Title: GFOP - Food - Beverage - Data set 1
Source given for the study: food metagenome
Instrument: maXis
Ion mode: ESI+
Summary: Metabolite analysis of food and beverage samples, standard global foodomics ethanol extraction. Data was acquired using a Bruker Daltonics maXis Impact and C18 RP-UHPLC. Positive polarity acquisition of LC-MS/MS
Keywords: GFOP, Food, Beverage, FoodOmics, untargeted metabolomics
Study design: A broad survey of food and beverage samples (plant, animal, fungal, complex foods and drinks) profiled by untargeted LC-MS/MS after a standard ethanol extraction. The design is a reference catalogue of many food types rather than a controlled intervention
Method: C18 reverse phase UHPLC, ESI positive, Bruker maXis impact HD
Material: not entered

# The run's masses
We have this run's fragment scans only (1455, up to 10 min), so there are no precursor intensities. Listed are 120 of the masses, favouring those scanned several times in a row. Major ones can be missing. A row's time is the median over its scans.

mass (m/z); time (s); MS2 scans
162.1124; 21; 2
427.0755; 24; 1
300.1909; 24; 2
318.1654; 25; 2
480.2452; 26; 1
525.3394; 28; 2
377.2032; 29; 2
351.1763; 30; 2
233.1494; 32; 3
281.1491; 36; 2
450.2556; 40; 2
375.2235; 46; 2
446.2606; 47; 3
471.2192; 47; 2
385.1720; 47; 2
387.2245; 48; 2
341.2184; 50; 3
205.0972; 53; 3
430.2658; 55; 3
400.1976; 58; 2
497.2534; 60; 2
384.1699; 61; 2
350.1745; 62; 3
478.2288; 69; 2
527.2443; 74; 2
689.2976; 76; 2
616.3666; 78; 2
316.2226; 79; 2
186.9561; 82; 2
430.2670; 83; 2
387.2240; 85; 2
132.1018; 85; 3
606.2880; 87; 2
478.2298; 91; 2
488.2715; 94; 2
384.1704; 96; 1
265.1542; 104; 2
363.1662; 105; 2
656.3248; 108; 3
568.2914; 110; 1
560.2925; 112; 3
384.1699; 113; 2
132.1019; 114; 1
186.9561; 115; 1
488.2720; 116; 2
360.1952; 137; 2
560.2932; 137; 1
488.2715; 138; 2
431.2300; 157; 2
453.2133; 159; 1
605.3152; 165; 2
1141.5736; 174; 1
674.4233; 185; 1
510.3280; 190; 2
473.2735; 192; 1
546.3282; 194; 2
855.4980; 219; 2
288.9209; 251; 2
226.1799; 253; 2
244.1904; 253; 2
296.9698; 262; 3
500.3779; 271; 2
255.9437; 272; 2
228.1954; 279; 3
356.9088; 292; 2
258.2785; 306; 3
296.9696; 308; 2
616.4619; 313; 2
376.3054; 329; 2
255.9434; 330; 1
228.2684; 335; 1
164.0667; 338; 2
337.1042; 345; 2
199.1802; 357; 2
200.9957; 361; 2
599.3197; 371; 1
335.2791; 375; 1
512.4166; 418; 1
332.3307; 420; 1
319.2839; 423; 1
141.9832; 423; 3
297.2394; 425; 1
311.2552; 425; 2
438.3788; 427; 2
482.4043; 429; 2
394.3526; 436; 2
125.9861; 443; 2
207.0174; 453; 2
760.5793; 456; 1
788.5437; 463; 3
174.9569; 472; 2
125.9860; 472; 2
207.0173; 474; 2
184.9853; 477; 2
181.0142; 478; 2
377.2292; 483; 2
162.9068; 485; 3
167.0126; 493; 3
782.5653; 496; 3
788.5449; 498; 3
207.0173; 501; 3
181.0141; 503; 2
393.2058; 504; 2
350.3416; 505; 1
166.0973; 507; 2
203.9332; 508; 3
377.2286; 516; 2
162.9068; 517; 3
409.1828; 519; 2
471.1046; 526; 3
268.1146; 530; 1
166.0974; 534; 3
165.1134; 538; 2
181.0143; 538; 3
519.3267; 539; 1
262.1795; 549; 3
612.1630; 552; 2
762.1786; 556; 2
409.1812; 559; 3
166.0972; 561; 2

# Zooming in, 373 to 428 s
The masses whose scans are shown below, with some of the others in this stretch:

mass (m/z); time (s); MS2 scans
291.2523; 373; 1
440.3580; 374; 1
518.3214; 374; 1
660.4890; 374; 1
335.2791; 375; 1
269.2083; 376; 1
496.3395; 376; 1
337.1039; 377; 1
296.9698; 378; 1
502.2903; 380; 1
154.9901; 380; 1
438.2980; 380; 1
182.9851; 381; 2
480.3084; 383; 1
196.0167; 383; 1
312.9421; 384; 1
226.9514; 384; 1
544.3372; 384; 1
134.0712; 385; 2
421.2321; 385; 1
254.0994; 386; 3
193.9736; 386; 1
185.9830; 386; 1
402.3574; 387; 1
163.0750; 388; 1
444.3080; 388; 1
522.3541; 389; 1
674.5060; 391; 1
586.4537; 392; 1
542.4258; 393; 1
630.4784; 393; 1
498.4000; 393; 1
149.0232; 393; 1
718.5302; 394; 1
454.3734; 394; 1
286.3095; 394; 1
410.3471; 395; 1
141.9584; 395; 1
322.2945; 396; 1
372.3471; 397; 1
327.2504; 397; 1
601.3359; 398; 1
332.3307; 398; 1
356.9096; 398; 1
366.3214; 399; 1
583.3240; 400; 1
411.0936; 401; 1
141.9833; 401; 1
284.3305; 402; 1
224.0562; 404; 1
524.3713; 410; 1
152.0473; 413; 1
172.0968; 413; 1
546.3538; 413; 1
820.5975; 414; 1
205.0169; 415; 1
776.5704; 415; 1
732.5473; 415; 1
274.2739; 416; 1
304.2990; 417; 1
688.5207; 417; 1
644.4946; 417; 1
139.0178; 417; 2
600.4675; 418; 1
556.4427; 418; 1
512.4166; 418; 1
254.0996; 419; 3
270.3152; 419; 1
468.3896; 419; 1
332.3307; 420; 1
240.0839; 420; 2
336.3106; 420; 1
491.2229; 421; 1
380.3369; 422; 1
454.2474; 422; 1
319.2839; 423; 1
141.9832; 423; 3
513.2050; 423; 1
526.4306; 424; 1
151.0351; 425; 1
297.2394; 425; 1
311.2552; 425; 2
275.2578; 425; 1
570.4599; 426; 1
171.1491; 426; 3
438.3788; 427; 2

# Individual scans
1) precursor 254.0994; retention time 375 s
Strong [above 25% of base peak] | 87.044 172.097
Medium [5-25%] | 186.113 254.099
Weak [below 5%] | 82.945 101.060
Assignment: Tentatively 2-[acetyl(2-acetyloxyethyl)amino]ethyl acetate, CC(=O)OCCN(CCOC(C)=O)C(C)=O (C10H17NO5, [M+Na]+).
Possible structures for C10H17NO5 [M+Na]+ (probability): 2-[acetyl(2-acetyloxyethyl)amino]ethyl acetate, CC(=O)OCCN(CCOC(C)=O)C(C)=O: 65%; not listed: 35%
Peak formulas, by exact mass: 87.044: C4H7O2+; 172.097: C8H14NO3+ loss of C2H3NaO2; 186.113: C9H16NO3+ loss of CHNaO2; 254.099: C10H17NNaO5+ precursor

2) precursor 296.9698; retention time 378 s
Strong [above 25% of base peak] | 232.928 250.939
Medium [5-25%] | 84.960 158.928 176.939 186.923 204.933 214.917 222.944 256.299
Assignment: Likely inorganic or metal-containing ion.

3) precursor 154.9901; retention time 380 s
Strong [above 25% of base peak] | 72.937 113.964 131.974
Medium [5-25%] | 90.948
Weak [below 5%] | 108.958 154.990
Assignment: Likely inorganic or metal-containing ion.

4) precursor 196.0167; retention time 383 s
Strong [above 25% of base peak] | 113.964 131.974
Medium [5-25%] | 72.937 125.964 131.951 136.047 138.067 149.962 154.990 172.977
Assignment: Likely inorganic or metal-containing ion.

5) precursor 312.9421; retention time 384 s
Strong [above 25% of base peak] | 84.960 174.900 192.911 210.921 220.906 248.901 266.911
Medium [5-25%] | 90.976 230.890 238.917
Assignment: Likely inorganic or metal-containing ion.

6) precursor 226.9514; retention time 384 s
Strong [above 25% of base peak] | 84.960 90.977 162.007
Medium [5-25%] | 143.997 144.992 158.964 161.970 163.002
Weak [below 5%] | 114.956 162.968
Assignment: Likely salt cluster ion.

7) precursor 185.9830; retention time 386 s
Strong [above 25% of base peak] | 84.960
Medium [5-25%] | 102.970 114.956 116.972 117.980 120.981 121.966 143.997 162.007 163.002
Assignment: Likely inorganic or metal-containing ion.

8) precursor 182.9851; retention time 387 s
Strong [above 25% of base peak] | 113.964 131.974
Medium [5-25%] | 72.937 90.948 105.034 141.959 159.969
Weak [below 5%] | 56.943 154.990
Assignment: Likely inorganic or metal-containing ion.

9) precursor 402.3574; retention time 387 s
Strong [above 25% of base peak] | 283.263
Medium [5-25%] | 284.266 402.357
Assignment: Ion formula probably C23H48NO4+.
Peak formulas, by exact mass: 283.263: C18H35O2+; 402.357: C23H48NO4+ precursor

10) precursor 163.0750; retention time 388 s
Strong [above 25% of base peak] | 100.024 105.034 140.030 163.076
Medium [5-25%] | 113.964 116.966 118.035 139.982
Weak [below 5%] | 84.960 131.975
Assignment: Composition C10H11O2+; not identified further.

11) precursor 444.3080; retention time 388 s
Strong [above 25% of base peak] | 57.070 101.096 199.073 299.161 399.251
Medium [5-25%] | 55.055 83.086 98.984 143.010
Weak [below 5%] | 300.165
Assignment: C20H47NO7P+; most likely C20H43O7P as [M+NH4]+. No structure assigned.
Peak formulas, by exact mass: 55.055: C4H7+; 57.070: C4H9+; 83.086: C6H11+; 98.984: H4O4P+; 101.096: C6H13O+; 143.010: C2H8O5P+; 199.073: C6H16O5P+; 299.161: C12H28O6P+; 399.251: C18H40O7P+ loss of C2H7N

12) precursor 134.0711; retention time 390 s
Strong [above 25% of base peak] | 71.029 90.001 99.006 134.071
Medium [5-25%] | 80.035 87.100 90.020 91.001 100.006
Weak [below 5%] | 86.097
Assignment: Ion formula probably C7H8N3+. The call may need more than this one scan.

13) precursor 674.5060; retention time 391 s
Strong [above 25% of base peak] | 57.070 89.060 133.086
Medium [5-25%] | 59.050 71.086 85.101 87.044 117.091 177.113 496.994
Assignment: [M+NH4]+ of C33H68O12; a weak lead is CCCCCCCCCCCOCCOCCOCCOCCOCCOCCOCCOCCOCCOCCOCCO or something close to it. Likely class: Organooxygen compounds.
Peak formulas, by exact mass: 57.070: C4H9+; 59.050: C3H7O+; 71.086: C5H11+; 85.101: C6H13+; 87.044: C4H7O2+; 89.060: C4H9O2+; 117.091: C6H13O2+; 133.086: C6H13O3+

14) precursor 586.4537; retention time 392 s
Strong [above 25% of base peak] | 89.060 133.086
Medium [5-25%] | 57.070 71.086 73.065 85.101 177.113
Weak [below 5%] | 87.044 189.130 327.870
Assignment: [M+NH4]+ of C29H60O10; a weak lead is CCCCCCCCCCCOCCOCCOCCOCCOCCOCCOCCOCCOCCO or something close to it. Likely class: Organooxygen compounds.
Peak formulas, by exact mass: 57.070: C4H9+; 71.086: C5H11+; 73.065: C4H9O+; 85.101: C6H13+; 89.060: C4H9O2+; 133.086: C6H13O3+; 177.113: C8H17O4+

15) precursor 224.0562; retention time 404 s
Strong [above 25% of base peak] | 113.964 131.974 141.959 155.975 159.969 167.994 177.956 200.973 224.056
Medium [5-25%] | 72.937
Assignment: Ion formula probably C10H10NO5+. Some main peaks are unassigned, so the spectrum may be mixed.

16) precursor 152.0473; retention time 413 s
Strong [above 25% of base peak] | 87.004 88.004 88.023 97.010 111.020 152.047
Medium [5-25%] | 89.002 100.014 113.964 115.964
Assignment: No confident formula. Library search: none.

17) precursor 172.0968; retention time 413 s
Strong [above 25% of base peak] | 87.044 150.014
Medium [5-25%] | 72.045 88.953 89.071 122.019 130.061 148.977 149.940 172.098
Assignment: Ion formula probably C8H14NO3+.
Peak formulas, by exact mass: 72.045: C3H6NO+; 87.044: C4H7O2+ loss of C4H7NO; 172.098: C8H14NO3+ precursor

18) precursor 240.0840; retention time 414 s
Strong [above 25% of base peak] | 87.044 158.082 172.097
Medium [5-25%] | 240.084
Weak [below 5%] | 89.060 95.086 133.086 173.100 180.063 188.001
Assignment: Ion formula probably C9H15NNaO5+. Another ion of the same compound would help confirm this.
Peak formulas, by exact mass: 87.044: C4H7O2+; 133.086: C6H13O3+; 158.082: C7H12NO3+ loss of C2H3NaO2; 172.097: C8H14NO3+ loss of CHNaO2; 240.084: C9H15NNaO5+ precursor

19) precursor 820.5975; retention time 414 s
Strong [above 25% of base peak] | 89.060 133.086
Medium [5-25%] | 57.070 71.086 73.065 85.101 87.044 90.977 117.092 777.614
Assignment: C40H86NO15+; most likely C40H82O15 as [M+NH4]+. No structure assigned.
Peak formulas, by exact mass: 57.070: C4H9+; 71.086: C5H11+; 73.065: C4H9O+; 85.101: C6H13+; 87.044: C4H7O2+; 89.060: C4H9O2+; 117.092: C6H13O2+; 133.086: C6H13O3+

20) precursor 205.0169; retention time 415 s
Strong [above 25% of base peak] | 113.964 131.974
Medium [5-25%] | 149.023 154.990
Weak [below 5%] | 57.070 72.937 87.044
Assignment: Likely inorganic or metal-containing ion.

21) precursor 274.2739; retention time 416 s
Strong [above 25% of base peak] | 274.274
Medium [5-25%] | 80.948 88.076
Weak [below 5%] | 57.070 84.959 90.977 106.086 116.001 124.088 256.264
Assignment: Composition C16H36NO2+; not identified further.

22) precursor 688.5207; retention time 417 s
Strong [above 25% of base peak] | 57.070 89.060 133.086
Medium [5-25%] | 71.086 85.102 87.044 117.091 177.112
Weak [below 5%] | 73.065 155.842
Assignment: [M+NH4]+ of C34H70O12; a weak lead is CCCCCCCCCCCCOCCOCCOCCOCCOCCOCCOCCOCCOCCOCCOCCO or something close to it. Likely class: Organooxygen compounds.
Peak formulas, by exact mass: 57.070: C4H9+; 71.086: C5H11+; 73.065: C4H9O+; 85.102: C6H13+; 87.044: C4H7O2+; 89.060: C4H9O2+; 117.091: C6H13O2+; 133.086: C6H13O3+; 177.112: C8H17O4+

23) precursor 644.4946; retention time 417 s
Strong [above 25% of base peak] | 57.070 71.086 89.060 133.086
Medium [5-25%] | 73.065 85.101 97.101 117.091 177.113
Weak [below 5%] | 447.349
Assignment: [M+NH4]+ of C32H66O11; a weak lead is CCCCCCCCCCCCOCCOCCOCCOCCOCCOCCOCCOCCOCCOCCO or something close to it. Likely class: Organooxygen compounds.
Peak formulas, by exact mass: 57.070: C4H9+; 71.086: C5H11+; 73.065: C4H9O+; 85.101: C6H13+; 89.060: C4H9O2+; 97.101: C7H13+; 117.091: C6H13O2+; 133.086: C6H13O3+; 177.113: C8H17O4+

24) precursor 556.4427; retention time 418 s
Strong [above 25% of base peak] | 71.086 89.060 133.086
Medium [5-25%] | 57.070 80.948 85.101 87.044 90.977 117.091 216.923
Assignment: Likely Octaethylene glycol monododecyl ether, CCCCCCCCCCCCOCCOCCOCCOCCOCCOCCOCCOCCO or a close isomer (C28H58O9, [M+NH4]+). Likely class: Organooxygen compounds.
Peak formulas, by exact mass: 57.070: C4H9+; 71.086: C5H11+; 85.101: C6H13+; 87.044: C4H7O2+; 89.060: C4H9O2+; 117.091: C6H13O2+; 133.086: C6H13O3+

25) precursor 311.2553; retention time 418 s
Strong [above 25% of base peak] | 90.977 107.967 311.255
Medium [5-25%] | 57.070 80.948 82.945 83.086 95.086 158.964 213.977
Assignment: Fragments with one fitting formula: 95.086 C7H11+, 83.086 C6H11+, 57.070 C4H9+. No confident formula. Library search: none.

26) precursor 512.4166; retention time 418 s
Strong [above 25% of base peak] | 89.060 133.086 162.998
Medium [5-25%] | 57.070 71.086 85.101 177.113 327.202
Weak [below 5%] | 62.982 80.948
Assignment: Likely Dodecylheptaglycol, CCCCCCCCCCCCOCCOCCOCCOCCOCCOCCOCCO or a close isomer (C26H54O8, [M+NH4]+).
Peak formulas, by exact mass: 57.070: C4H9+; 71.086: C5H11+; 85.101: C6H13+; 89.060: C4H9O2+; 133.086: C6H13O3+; 177.113: C8H17O4+; 327.202: C14H31O8+

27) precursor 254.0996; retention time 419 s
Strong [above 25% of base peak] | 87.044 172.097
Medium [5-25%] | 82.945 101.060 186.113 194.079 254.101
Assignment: Tentatively 2-[acetyl(2-acetyloxyethyl)amino]ethyl acetate, CC(=O)OCCN(CCOC(C)=O)C(C)=O (C10H17NO5, [M+Na]+).
Possible structures for C10H17NO5 [M+Na]+ (probability): 2-[acetyl(2-acetyloxyethyl)amino]ethyl acetate, CC(=O)OCCN(CCOC(C)=O)C(C)=O: 65%; not listed: 35%
Peak formulas, by exact mass: 87.044: C4H7O2+; 101.060: C5H9O2+; 172.097: C8H14NO3+ loss of C2H3NaO2; 186.113: C9H16NO3+ loss of CHNaO2; 194.079: C8H13NNaO3+ loss of C2H4O2; 254.101: C10H17NNaO5+ precursor

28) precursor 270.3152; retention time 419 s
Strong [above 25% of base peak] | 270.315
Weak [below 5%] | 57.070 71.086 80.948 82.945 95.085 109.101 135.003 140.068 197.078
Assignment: Ion formula probably C18H40N+.

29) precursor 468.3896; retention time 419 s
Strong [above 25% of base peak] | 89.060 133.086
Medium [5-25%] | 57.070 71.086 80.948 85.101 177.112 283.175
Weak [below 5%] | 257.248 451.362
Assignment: [M+NH4]+ of C24H50O7; a weak lead is Hexaethylene glycol monododecyl ether, CCCCCCCCCCCCOCCOCCOCCOCCOCCOCCO or something close to it. Likely class: Organooxygen compounds.
Peak formulas, by exact mass: 57.070: C4H9+; 71.086: C5H11+; 85.101: C6H13+; 283.175: C12H27O7+; 451.362: C24H51O7+ loss of NH3

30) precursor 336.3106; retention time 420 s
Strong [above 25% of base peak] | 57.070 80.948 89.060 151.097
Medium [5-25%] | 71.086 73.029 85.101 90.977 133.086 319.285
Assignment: Likely Triethylene Glycol Monododecyl Ether, CCCCCCCCCCCCOCCOCCOCCO or a close isomer (C18H38O4, [M+NH4]+). Likely class: Organooxygen compounds.
Peak formulas, by exact mass: 57.070: C4H9+; 71.086: C5H11+; 73.029: C3H5O2+; 85.101: C6H13+; 151.097: C6H15O4+; 319.285: C18H39O4+ loss of NH3

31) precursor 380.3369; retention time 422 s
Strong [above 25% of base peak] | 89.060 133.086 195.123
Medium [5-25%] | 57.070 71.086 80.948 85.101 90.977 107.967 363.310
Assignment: Likely 3,6,9,12-Tetraoxatetracosan-1-ol, CCCCCCCCCCCCOCCOCCOCCOCCO or a close isomer (C20H42O5, [M+NH4]+).
Peak formulas, by exact mass: 57.070: C4H9+; 71.086: C5H11+; 85.101: C6H13+; 195.123: C8H19O5+; 363.310: C20H43O5+ loss of NH3

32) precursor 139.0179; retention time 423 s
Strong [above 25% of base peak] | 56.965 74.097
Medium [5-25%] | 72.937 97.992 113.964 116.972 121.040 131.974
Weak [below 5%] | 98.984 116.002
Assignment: Likely inorganic or metal-containing ion.

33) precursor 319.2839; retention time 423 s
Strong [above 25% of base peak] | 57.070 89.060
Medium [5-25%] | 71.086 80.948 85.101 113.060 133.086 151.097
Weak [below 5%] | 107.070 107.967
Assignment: Comes out with scan 30, and together they fit one molecule, C18H38O4, as [M+NH4]+ there and [M+H]+ here. [M+H]+, C18H38O4, CCCCCCCCCCCCOCCOCCOCCO, Triethylene Glycol Monododecyl Ether [level 2] Branching and double-bond position are not determined by this spectrum.
Peak formulas, by exact mass: 57.070: C4H9+; 71.086: C5H11+; 85.101: C6H13+; 107.070: C4H11O3+; 151.097: C6H15O4+

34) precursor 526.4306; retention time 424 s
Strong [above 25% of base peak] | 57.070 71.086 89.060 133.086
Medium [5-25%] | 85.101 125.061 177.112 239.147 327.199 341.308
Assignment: [M+NH4]+ of C27H56O8; a weak lead is CCCCCCCCCCCCCOCCOCCOCCOCCOCCOCCOCCO or something close to it.
Peak formulas, by exact mass: 57.070: C4H9+; 71.086: C5H11+; 85.101: C6H13+

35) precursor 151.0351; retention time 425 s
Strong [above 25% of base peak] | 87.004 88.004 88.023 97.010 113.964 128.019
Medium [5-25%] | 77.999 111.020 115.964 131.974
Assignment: Likely magnesium adduct ion: MgC5H7N2O2+.

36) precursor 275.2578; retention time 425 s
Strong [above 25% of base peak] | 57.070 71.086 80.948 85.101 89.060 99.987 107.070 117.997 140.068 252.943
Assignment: Ion formula probably C16H35O3+.

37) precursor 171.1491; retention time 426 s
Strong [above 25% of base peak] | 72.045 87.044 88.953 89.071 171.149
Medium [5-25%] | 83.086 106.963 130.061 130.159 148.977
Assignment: C9H19N2O+; most likely C9H18N2O as [M+H]+. No structure assigned.

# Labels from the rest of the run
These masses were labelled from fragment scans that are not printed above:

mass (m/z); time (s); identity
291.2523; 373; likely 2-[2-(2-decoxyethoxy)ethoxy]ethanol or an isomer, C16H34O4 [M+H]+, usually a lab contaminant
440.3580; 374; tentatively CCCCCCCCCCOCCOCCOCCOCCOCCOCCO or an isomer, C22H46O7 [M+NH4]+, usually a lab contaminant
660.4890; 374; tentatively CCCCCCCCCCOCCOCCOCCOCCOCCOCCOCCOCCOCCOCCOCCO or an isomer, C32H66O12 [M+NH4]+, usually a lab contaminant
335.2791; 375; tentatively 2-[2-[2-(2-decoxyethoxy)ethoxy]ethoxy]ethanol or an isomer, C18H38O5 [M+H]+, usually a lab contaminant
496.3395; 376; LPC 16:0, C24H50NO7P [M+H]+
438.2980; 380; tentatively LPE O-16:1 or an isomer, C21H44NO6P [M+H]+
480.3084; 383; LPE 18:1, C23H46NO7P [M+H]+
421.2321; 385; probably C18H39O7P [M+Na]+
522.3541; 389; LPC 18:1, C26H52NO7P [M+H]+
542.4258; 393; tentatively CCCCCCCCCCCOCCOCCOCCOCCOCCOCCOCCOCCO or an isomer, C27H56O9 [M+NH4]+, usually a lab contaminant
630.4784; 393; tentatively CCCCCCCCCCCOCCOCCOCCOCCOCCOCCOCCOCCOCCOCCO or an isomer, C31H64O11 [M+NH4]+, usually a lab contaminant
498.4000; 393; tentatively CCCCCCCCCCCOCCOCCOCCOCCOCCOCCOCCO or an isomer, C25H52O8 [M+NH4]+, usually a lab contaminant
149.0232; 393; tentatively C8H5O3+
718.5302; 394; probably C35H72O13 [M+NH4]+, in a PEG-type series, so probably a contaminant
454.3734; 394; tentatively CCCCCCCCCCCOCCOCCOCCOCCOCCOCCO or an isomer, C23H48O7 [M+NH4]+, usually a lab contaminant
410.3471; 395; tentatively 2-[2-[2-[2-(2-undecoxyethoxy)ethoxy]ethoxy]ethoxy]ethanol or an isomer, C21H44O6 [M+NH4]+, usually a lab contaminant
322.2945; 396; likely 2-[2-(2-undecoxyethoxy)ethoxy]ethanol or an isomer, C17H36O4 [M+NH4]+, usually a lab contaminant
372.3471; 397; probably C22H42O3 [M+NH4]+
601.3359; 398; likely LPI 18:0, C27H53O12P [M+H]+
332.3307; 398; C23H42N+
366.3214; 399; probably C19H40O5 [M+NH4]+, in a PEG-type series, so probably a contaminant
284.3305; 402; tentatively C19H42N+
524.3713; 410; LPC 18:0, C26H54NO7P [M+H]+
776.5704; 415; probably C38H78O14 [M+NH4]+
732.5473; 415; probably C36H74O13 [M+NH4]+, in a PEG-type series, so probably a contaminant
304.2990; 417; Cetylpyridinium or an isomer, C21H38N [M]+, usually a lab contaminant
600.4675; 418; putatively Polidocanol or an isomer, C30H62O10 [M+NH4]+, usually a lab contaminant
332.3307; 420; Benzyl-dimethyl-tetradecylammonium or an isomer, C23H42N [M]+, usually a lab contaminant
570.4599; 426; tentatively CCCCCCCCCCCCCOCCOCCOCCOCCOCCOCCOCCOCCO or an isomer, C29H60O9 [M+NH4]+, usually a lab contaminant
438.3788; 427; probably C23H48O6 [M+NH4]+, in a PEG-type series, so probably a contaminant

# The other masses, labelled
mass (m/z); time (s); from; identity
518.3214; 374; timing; probably [M+Na]+ of the molecule that gives 496.3395 (LPC 16:0)
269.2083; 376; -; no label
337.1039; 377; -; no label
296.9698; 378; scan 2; probably an inorganic or metal-containing ion
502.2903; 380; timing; probably [M+Na]+ of the molecule that gives 480.3084 (LPE 18:1)
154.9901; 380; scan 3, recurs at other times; probably an inorganic or metal-containing ion (perhaps background, or a peak's tail)
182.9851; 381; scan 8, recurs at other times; probably an inorganic or metal-containing ion (perhaps background, or a peak's tail)
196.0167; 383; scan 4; probably an inorganic or metal-containing ion
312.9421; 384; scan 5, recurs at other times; probably an inorganic or metal-containing ion (perhaps background, or a peak's tail)
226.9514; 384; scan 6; probably a salt cluster ion
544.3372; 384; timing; probably [M+Na]+ of the molecule that gives 522.3541 (LPC 18:1)
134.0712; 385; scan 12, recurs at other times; tentatively C7H8N3+ (perhaps background, or a peak's tail)
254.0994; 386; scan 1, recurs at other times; tentatively 2-[acetyl(2-acetyloxyethyl)amino]ethyl acetate, C10H17NO5 [M+Na]+, usually a lab contaminant (perhaps background, or a peak's tail)
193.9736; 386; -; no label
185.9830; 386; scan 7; probably an inorganic or metal-containing ion
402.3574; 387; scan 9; tentatively C23H48NO4+
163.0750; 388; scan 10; probably C10H11O2+
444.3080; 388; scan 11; probably C20H43O7P [M+NH4]+
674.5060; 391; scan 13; tentatively CCCCCCCCCCCOCCOCCOCCOCCOCCOCCOCCOCCOCCOCCOCCO or an isomer, C33H68O12 [M+NH4]+, usually a lab contaminant
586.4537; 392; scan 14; tentatively CCCCCCCCCCCOCCOCCOCCOCCOCCOCCOCCOCCOCCO or an isomer, C29H60O10 [M+NH4]+, usually a lab contaminant
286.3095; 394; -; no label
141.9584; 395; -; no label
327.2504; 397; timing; probably [M+Na]+ of the molecule that gives 322.2945 (likely 2-[2-(2-undecoxyethoxy)ethoxy]ethanol or an isomer), usually a lab contaminant
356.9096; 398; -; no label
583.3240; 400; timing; probably [M+H-H2O]+ of the molecule that gives 601.3359 (likely LPI 18:0)
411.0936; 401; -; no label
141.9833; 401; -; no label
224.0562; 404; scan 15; tentatively C10H10NO5+ (the spectrum may be mixed)
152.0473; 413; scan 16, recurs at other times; no label (perhaps background, or a peak's tail)
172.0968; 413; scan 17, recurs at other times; tentatively C8H14NO3+ (perhaps background, or a peak's tail)
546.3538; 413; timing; probably [M+Na]+ of the molecule that gives 524.3713 (LPC 18:0)
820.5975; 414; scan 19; probably C40H82O15 [M+NH4]+
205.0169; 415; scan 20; probably an inorganic or metal-containing ion
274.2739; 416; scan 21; probably C16H36NO2+
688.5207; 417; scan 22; tentatively CCCCCCCCCCCCOCCOCCOCCOCCOCCOCCOCCOCCOCCOCCOCCO or an isomer, C34H70O12 [M+NH4]+, usually a lab contaminant
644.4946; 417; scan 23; tentatively CCCCCCCCCCCCOCCOCCOCCOCCOCCOCCOCCOCCOCCOCCO or an isomer, C32H66O11 [M+NH4]+, usually a lab contaminant
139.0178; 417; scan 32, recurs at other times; probably an inorganic or metal-containing ion (perhaps background, or a peak's tail)
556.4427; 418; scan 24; likely Octaethylene glycol monododecyl ether or an isomer, C28H58O9 [M+NH4]+, usually a lab contaminant
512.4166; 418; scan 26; likely Dodecylheptaglycol or an isomer, C26H54O8 [M+NH4]+, usually a lab contaminant
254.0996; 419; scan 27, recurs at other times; tentatively 2-[acetyl(2-acetyloxyethyl)amino]ethyl acetate, C10H17NO5 [M+Na]+, usually a lab contaminant (perhaps background, or a peak's tail)
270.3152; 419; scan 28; tentatively C18H40N+
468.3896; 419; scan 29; tentatively Hexaethylene glycol monododecyl ether or an isomer, C24H50O7 [M+NH4]+, usually a lab contaminant
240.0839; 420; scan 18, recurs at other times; tentatively C9H15NNaO5+ (perhaps background, or a peak's tail)
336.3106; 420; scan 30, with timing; probably [M+NH4]+ of the molecule that gives 319.2839 (putatively Triethylene Glycol Monododecyl Ether or an isomer), usually a lab contaminant
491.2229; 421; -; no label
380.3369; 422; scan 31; likely 3,6,9,12-Tetraoxatetracosan-1-ol or an isomer, C20H42O5 [M+NH4]+, usually a lab contaminant
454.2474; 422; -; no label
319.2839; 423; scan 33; putatively Triethylene Glycol Monododecyl Ether or an isomer, C18H38O4 [M+H]+, usually a lab contaminant
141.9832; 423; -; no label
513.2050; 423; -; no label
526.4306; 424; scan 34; tentatively CCCCCCCCCCCCCOCCOCCOCCOCCOCCOCCOCCO or an isomer, C27H56O8 [M+NH4]+, usually a lab contaminant
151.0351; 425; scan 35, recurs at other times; probably a magnesium adduct ion (perhaps background, or a peak's tail)
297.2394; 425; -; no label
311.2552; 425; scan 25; no label
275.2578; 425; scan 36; tentatively C16H35O3+
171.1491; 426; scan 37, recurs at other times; probably C9H18N2O [M+H]+ (perhaps background, or a peak's tail)

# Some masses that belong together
- At 376 s, 2 masses probably come from one molecule, LPC 16:0 (C24H50NO7P): 496.3395 [M+H]+ and 518.3214 [M+Na]+.
- At 383 s, 2 masses probably come from one molecule, LPE 18:1 (C23H46NO7P): 480.3084 [M+H]+ and 502.2903 [M+Na]+.
- At 389 s, 2 masses probably come from one molecule, LPC 18:1 (C26H52NO7P): 522.3541 [M+H]+ and 544.3372 [M+Na]+.
- At 396 s, 2 masses probably come from one molecule, likely 2-[2-(2-undecoxyethoxy)ethoxy]ethanol or an isomer (C17H36O4), usually a lab contaminant: 322.2945 [M+NH4]+ and 327.2504 [M+Na]+.
- At 398 s, 2 masses probably come from one molecule, likely LPI 18:0 (C27H53O12P): 601.3359 [M+H]+ and 583.3240 [M+H-H2O]+.
- At 410 s, 2 masses probably come from one molecule, LPC 18:0 (C26H54NO7P): 524.3713 [M+H]+ and 546.3538 [M+Na]+.
- At 423 s, 2 masses probably come from one molecule, putatively Triethylene Glycol Monododecyl Ether or an isomer (C18H38O4), usually a lab contaminant: 319.2839 [M+H]+ and 336.3106 [M+NH4]+.